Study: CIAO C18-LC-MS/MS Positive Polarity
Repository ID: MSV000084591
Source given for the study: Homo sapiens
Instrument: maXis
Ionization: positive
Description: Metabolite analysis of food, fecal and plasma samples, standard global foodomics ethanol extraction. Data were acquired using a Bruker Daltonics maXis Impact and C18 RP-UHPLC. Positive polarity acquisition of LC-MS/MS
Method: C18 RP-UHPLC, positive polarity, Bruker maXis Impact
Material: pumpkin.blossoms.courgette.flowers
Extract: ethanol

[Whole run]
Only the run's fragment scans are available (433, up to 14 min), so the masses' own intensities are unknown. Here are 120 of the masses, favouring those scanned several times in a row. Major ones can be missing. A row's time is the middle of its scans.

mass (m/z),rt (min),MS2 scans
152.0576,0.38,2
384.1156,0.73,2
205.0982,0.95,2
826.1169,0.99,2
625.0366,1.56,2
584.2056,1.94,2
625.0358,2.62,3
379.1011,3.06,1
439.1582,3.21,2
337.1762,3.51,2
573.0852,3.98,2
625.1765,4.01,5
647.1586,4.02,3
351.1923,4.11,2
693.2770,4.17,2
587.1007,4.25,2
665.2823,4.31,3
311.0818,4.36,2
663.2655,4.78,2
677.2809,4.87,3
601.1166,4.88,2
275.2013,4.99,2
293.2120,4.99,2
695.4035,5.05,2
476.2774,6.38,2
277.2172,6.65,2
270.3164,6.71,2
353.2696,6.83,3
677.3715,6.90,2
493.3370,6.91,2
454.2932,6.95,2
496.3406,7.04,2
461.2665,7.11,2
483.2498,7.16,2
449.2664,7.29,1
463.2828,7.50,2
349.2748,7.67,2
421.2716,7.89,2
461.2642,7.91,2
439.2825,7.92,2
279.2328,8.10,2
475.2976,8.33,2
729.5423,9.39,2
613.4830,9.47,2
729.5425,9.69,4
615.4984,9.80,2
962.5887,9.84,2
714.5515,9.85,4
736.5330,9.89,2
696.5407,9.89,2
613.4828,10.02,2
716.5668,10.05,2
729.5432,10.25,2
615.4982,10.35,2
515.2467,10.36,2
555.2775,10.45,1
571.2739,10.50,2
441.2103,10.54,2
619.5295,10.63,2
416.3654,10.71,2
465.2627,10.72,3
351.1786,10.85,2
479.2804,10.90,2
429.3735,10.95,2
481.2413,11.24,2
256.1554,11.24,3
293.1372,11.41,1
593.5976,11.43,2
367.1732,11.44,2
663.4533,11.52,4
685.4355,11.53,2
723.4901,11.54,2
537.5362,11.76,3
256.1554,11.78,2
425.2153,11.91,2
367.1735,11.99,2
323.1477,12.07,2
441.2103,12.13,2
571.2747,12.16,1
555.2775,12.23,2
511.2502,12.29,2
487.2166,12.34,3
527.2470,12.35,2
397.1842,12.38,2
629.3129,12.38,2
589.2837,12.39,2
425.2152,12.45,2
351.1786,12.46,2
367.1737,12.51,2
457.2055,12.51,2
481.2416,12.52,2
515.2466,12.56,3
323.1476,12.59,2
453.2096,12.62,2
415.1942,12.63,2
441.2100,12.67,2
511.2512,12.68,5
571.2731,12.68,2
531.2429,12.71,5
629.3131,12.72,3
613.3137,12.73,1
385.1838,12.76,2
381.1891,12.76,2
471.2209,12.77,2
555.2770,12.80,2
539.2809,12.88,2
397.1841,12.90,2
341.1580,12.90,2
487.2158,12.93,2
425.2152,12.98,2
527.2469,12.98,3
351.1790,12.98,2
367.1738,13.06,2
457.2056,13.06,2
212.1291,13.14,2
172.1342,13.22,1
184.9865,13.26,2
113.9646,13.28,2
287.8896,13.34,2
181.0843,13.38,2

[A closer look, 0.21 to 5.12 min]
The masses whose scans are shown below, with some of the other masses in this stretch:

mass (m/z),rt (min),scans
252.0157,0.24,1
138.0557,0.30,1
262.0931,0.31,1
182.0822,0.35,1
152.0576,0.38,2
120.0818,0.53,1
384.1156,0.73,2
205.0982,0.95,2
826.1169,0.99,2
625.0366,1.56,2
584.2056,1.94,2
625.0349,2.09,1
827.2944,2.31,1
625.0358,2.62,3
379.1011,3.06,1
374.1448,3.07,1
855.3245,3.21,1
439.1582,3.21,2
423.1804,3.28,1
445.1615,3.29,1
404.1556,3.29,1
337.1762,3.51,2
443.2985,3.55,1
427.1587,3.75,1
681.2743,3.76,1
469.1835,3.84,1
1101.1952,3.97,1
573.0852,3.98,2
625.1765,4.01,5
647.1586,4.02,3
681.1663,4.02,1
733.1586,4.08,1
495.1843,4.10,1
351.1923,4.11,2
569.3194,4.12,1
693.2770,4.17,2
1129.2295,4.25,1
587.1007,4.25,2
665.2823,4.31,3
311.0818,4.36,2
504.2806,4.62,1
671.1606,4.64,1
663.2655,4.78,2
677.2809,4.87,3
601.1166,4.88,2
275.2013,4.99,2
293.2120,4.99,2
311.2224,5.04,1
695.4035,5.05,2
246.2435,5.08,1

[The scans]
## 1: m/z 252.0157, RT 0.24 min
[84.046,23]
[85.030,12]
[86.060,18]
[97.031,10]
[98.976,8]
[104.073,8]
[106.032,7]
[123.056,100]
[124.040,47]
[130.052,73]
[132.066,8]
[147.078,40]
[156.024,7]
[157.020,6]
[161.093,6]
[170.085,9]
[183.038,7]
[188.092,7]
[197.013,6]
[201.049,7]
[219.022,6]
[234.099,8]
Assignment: By mass alone: 86.060 C4H8NO+. No formula scored well. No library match.

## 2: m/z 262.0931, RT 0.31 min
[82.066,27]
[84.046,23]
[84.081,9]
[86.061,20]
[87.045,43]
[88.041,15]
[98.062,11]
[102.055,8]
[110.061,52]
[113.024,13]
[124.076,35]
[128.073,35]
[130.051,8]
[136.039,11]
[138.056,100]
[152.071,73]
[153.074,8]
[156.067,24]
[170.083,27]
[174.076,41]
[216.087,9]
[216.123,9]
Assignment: Losses from the precursor: C6H8O6 to 86.061. By mass alone: 156.067 C7H10NO3+, 138.056 C7H8NO2+, 110.061 C6H8NO+, 87.045 C4H7O2+, 82.066 C5H8N+. Tentative formulas, best first: C10H16NO7+, score 0.84. If right, neutral C10H15NO7, [M+H]+. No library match.

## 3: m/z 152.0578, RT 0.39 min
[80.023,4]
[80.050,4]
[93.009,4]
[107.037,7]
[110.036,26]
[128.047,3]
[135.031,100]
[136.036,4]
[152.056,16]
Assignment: Ion formula C5H6N5O+; adduct and structure open.

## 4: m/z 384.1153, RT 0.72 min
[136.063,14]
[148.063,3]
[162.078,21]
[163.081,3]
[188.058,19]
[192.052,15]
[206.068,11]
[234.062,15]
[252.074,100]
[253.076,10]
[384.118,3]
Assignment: [M+H]+ of S-N6-succinyladenosine (C14H17N5O8); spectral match. O=C(O)CC(Nc1ncnc2c1ncn2C1OC(CO)C(O)C1O)C(=O)O

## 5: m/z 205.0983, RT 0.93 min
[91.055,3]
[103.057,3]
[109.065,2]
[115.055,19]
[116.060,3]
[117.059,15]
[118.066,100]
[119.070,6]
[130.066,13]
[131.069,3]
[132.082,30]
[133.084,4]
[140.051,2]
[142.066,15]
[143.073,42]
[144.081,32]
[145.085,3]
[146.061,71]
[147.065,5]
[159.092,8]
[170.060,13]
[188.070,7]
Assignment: Neutral formula C11H12N2O2 ([M+H]+); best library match Tryptophan, SMILES NC(Cc1c[nH]c2ccccc12)C(=O)O.

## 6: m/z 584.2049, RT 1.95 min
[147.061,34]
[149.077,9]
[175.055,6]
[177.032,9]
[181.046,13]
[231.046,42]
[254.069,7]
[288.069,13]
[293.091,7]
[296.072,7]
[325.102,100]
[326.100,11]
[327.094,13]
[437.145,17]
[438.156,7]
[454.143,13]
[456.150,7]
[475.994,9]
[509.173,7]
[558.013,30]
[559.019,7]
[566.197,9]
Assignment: Tentative composition C21H38N5O10S2+.

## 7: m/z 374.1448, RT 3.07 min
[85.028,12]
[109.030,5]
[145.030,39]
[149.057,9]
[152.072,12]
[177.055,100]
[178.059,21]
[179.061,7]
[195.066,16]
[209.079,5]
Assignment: [M+NH4]+ of C16H20O9; a weak lead is COc1cc(C=CC(=O)O)ccc1OC1OC(CO)C(O)C(O)C1O or something close to it.

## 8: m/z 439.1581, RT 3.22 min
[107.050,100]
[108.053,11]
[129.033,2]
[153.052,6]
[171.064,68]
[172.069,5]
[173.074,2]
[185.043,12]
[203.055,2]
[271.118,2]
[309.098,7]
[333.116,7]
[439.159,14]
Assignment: Ion formula C19H28NaO10+; adduct and structure open.

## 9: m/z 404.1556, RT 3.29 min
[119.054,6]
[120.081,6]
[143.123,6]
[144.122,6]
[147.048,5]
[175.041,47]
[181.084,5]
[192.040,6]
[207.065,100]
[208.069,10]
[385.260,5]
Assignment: Tentative composition C17H26NO10+. This spectrum alone may not be enough to confirm it.

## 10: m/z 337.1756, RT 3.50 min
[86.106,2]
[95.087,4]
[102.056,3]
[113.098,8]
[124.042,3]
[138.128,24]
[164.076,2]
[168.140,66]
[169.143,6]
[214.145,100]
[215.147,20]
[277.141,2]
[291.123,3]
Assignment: By mass alone: 168.140 C10H18NO+, 138.128 C9H16N+. Tentative formulas, best first: C17H25N2O5+, score 0.22. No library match.

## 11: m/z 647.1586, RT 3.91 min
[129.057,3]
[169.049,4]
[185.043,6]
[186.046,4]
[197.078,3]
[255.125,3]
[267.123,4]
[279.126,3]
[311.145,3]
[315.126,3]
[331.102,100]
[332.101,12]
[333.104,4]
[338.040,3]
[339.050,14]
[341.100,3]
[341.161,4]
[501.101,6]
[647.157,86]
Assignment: Level 3: related to the [M+Na]+ ion of RUTIN, CC1OC(OCC2OC(Oc3c(-c4ccc(O)c(O)c4)oc4cc(O)cc(O)c4c3=O)C(O)C(O)C2O)C(O)C(O)C1O, with +CH2 (+14.0157 Da). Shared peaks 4, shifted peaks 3. Formula C28H32O16, [M+Na]+. Probably one more CH2 (methylated form or homolog); the site is not known. The formula is firmer than the structure.

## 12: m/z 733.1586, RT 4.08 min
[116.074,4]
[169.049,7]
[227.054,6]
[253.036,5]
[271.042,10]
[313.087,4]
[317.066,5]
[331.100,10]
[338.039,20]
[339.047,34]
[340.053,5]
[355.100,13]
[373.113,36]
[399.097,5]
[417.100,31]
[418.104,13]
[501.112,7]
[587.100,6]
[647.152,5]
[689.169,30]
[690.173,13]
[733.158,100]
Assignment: Losses from the precursor: CO2 to 689.169, C6H10O4 to 587.100. No formula scored well. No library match.

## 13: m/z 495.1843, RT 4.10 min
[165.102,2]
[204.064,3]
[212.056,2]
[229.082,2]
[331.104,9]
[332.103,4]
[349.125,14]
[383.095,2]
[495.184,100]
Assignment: Tentative formulas, best first: C19H31N2O13+, score 0.16. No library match.

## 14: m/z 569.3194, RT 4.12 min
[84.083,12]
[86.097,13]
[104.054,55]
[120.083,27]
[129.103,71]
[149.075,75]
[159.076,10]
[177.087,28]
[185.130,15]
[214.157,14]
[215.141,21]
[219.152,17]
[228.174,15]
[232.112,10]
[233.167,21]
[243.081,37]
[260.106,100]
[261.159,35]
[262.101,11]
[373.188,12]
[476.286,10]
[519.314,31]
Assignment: By mass alone: 129.103 C6H13N2O+, 86.097 C5H12N+. No formula scored well. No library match.

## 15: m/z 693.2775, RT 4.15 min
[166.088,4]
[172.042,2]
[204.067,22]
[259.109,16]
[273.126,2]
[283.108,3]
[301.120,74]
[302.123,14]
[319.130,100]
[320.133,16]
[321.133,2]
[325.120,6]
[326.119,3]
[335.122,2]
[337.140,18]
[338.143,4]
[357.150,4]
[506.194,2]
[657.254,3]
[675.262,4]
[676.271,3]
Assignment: Ion C35H41N4O11+, likely [M+H]+ of C35H40N4O11; structure open. Class: Tetrapyrroles and derivatives.
Candidates for C35H40N4O11 [M+H]+, with the chance of each:
  COC(=O)C1C(=O)c2c([nH]c(Cc3[nH]c(C=O)c(C)c3CCO)c2C)C1c1[nH]c(C=C2NC(=O)C(C(O)CO)=C2CO)c(C)c1CCC(=O)O (in silico) 0.11
  other 0.89

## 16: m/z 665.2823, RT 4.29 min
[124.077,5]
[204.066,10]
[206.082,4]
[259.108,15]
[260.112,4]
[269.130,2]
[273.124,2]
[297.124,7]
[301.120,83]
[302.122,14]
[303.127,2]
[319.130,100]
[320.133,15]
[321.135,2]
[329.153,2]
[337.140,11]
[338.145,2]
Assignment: Tentative composition C34H41N4O10+. A better scan would help confirm this.

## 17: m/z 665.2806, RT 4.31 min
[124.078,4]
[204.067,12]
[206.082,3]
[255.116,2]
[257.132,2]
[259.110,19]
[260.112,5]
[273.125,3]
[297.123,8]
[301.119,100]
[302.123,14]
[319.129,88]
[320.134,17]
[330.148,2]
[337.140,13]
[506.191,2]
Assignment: Ion C36H35F2N8O3+; neutral C36H34F2N8O3, RDBE 23; structure open.

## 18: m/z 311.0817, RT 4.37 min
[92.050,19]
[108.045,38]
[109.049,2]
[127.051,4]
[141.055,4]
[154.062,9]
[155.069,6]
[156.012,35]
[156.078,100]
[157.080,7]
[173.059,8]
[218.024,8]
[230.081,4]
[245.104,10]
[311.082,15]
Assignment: Likely Sulfadimethoxine, COc1cc(NS(=O)(=O)c2ccc(N)cc2)nc(OC)n1 (C12H14N4O4S, [M+H]+).
Candidates for C12H14N4O4S [M+H]+, with the chance of each:
  Sulfadimethoxine, COc1cc(NS(=O)(=O)c2ccc(N)cc2)nc(OC)n1 0.79
  sulphamoprine, COc1cc(OC)nc(NS(=O)(=O)c2ccc(N)cc2)n1 0.09
  Sulfadoxine, COc1ncnc(NS(=O)(=O)c2ccc(N)cc2)c1OC 0.05
  other 0.07

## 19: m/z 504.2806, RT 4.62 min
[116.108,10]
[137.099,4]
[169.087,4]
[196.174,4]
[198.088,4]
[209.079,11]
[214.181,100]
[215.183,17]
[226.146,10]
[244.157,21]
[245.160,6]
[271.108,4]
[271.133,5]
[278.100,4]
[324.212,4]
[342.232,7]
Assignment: Tentative composition C24H42NO10+.

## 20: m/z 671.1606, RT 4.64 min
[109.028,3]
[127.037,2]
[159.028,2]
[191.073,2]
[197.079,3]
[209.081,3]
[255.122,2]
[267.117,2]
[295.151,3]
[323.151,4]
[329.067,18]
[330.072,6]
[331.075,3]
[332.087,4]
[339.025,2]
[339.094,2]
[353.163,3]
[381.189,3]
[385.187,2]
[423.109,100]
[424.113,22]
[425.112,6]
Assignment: Tentative formulas, best first: C30H32NaO16+, score 0.34. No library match.

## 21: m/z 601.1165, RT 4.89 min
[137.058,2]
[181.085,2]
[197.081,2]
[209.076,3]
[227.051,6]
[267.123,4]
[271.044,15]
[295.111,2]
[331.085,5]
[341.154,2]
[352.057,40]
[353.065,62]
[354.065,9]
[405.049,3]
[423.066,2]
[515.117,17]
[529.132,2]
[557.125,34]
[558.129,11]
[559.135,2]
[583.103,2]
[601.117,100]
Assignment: Ion C26H26NaO15+, likely [M+Na]+ of C26H26O15; structure open.
Candidates for C26H26O15 [M+Na]+, with the chance of each:
  COc1cc(O)c2c(=O)c(OC3OC(COC(=O)CC(=O)O)C(O)C(O)C3O)c(-c3ccc(O)c(OC)c3)oc2c1 (in silico) 0.11
  other 0.89

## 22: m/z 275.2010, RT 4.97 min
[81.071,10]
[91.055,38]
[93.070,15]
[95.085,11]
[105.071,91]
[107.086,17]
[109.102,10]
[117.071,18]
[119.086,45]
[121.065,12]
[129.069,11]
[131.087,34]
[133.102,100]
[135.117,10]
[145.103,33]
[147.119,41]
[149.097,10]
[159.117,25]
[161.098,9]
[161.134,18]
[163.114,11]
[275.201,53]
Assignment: Ion formula C18H27O2+; adduct and structure open. Class: Fatty Acyls.

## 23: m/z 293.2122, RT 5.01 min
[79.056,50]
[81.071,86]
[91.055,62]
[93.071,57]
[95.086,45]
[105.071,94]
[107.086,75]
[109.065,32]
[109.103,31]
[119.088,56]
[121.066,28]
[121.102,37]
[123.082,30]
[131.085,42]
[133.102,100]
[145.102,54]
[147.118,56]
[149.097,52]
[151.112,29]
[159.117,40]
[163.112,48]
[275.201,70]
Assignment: Ion C18H29O3+, likely [M+H]+ of C18H28O3; structure open.

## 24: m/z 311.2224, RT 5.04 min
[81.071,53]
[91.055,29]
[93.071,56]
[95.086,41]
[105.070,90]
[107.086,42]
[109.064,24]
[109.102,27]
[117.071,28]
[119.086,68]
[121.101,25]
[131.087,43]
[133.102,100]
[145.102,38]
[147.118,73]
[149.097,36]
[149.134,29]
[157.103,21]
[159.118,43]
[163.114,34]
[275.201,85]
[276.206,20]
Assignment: Ion C18H31O4+, likely [M+H]+ of C18H30O4; structure open.

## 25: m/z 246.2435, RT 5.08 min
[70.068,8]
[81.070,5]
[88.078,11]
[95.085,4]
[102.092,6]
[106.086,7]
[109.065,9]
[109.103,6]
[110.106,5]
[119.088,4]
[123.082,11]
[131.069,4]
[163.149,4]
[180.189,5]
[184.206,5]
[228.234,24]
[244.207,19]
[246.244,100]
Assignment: Losses from the precursor: H2O to 228.234. Ion formula C14H32NO2+; adduct and structure open.

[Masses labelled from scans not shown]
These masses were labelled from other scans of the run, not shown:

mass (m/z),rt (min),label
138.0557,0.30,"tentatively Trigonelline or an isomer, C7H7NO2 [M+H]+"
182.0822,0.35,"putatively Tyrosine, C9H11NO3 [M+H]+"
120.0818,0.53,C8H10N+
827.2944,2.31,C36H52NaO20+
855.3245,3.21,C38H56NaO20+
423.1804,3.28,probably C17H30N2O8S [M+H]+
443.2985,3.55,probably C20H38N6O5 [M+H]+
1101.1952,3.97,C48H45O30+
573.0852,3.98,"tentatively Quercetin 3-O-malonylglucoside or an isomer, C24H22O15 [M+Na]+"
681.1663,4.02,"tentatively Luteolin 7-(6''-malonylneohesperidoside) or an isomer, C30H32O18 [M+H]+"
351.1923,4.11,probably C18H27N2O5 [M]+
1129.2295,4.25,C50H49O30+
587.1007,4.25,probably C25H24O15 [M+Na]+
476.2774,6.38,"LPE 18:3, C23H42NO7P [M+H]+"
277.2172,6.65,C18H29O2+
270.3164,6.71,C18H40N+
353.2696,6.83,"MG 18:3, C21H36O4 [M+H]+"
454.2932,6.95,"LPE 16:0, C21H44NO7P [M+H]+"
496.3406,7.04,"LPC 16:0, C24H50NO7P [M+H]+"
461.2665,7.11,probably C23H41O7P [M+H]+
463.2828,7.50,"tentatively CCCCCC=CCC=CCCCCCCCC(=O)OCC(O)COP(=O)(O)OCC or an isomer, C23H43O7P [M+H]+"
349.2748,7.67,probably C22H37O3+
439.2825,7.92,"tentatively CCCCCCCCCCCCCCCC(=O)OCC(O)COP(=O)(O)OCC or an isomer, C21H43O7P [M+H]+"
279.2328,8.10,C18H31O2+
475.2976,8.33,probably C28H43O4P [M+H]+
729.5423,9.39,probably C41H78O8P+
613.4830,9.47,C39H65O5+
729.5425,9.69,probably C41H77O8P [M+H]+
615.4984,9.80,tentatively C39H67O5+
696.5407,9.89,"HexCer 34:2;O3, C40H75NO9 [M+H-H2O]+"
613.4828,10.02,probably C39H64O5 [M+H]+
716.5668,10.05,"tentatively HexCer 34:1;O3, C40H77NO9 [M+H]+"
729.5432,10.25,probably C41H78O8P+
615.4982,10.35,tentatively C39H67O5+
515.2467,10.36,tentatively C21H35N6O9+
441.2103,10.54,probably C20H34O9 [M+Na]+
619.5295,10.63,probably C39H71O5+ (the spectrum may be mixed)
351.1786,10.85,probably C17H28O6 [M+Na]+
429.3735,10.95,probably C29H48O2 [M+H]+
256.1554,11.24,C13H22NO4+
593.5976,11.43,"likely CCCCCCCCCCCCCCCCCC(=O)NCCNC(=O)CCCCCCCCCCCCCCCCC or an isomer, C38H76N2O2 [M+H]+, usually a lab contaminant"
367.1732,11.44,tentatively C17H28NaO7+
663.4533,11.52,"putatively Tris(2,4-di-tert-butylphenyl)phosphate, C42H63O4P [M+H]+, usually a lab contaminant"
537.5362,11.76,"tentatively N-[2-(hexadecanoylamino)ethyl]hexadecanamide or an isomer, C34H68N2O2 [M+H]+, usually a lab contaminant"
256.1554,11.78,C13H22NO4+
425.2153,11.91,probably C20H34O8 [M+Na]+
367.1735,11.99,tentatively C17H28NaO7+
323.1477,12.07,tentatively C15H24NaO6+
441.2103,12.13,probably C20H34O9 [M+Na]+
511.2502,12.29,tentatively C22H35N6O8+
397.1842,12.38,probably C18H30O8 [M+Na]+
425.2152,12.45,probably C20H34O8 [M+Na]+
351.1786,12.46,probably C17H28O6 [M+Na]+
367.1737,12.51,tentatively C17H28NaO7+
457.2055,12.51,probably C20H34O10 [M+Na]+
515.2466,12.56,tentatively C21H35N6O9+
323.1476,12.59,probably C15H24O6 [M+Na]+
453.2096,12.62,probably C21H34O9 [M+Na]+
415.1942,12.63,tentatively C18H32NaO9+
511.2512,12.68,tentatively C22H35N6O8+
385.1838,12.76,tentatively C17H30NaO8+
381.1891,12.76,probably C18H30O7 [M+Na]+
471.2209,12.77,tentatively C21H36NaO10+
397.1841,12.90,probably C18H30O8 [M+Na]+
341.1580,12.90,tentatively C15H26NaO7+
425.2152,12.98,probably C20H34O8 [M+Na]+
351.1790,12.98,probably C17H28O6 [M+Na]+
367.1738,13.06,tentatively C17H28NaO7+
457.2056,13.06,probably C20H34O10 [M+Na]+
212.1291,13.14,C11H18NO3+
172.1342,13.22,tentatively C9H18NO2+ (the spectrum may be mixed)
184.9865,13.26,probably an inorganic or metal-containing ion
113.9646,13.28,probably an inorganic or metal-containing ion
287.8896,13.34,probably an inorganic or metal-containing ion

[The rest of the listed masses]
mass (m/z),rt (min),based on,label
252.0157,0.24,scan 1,unlabelled
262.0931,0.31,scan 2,unlabelled
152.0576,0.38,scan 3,C5H6N5O+
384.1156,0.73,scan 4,"putatively S-N6-succinyladenosine, C14H17N5O8 [M+H]+"
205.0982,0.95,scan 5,"putatively Tryptophan, C11H12N2O2 [M+H]+"
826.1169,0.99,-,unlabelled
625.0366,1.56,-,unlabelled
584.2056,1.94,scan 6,tentatively C21H38N5O10S2+
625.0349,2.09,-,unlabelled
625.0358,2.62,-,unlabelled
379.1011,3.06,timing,probably [M+Na]+ of the molecule that gives 374.1448 (tentatively COc1cc(C=CC(=O)O)ccc1OC1OC(CO)C(O)C(O)C1O or an isomer)
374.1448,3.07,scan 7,"tentatively COc1cc(C=CC(=O)O)ccc1OC1OC(CO)C(O)C(O)C1O or an isomer, C16H20O9 [M+NH4]+"
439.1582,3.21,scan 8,C19H28NaO10+
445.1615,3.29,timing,probably [M+Na]+ of the molecule that gives 423.1804 (C17H30N2O8S)
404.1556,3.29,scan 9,tentatively C17H26NO10+
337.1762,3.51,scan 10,unlabelled
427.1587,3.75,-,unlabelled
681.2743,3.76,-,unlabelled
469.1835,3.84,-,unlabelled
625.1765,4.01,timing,probably [M+H]+ of the molecule that gives 647.1586 (C28H32O16)
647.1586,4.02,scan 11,probably C28H32O16 [M+Na]+
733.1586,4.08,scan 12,unlabelled
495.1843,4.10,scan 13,unlabelled
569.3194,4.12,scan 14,unlabelled
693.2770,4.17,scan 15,probably C35H40N4O11 [M+H]+
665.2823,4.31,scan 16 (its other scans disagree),tentatively C34H41N4O10+
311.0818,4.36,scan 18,"likely Sulfadimethoxine, C12H14N4O4S [M+H]+, often an added standard"
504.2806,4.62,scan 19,tentatively C24H42NO10+
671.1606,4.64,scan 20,unlabelled
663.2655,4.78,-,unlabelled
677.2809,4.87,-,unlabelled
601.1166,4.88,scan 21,probably C26H26O15 [M+Na]+
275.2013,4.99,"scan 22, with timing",probably [M+H-2H2O]+ of the molecule that gives 311.2224 (C18H30O4)
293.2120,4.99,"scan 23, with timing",probably [M+H-H2O]+ of the molecule that gives 311.2224 (C18H30O4)
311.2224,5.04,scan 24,probably C18H30O4 [M+H]+
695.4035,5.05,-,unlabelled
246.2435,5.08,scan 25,probably C14H32NO2+
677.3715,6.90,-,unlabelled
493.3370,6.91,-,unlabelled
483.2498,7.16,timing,probably [M+Na]+ of the molecule that gives 461.2665 (C23H41O7P)
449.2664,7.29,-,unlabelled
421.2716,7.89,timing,probably [M+H-H2O]+ of the molecule that gives 439.2825 (tentatively CCCCCCCCCCCCCCCC(=O)OCC(O)COP(=O)(O)OCC or an isomer)
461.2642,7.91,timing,probably [M+Na]+ of the molecule that gives 439.2825 (tentatively CCCCCCCCCCCCCCCC(=O)OCC(O)COP(=O)(O)OCC or an isomer)
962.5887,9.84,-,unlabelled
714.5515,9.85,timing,probably [M+H]+ of the molecule that gives 696.5407 (HexCer 34:2;O3)
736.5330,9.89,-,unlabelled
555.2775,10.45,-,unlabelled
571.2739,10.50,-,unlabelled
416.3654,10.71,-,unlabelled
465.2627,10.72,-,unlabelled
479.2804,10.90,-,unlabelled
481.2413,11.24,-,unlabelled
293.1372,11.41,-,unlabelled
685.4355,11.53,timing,"probably [M+Na]+ of the molecule that gives 663.4533 (putatively Tris(2,4-di-tert-butylphenyl)phosphate), usually a lab contaminant"
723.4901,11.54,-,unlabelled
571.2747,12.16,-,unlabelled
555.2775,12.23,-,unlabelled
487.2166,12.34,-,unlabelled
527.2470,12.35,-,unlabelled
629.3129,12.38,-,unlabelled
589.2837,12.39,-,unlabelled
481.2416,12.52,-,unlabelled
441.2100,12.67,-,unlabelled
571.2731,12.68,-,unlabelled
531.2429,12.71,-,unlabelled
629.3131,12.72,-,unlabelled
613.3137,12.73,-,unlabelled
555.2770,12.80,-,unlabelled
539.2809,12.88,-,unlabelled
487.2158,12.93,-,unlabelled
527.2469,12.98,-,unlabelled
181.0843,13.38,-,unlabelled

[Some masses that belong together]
- At 3.07 min, 2 masses probably come from one molecule, tentatively COc1cc(C=CC(=O)O)ccc1OC1OC(CO)C(O)C(O)C1O or an isomer (C16H20O9): 374.1448 [M+NH4]+ and 379.1011 [M+Na]+.
- At 3.28 min, 2 masses probably come from one molecule, C17H30N2O8S: 423.1804 [M+H]+ and 445.1615 [M+Na]+.
- At 4.02 min, 2 masses probably come from one molecule, C28H32O16: 647.1586 [M+Na]+ and 625.1765 [M+H]+.
- At 5.04 min, 3 masses probably come from one molecule, C18H30O4: 311.2224 [M+H]+, 293.2120 [M+H-H2O]+ and 275.2013 [M+H-2H2O]+.
- At 7.11 min, 2 masses probably come from one molecule, C23H41O7P: 461.2665 [M+H]+ and 483.2498 [M+Na]+.
- At 7.92 min, 3 masses probably come from one molecule, tentatively CCCCCCCCCCCCCCCC(=O)OCC(O)COP(=O)(O)OCC or an isomer (C21H43O7P): 439.2825 [M+H]+, 461.2642 [M+Na]+ and 421.2716 [M+H-H2O]+.
- At 9.89 min, 2 masses probably come from one molecule, HexCer 34:2;O3 (C40H75NO9): 696.5407 [M+H-H2O]+ and 714.5515 [M+H]+.
- At 11.52 min, 2 masses probably come from one molecule, putatively Tris(2,4-di-tert-butylphenyl)phosphate (C42H63O4P), usually a lab contaminant: 663.4533 [M+H]+ and 685.4355 [M+Na]+.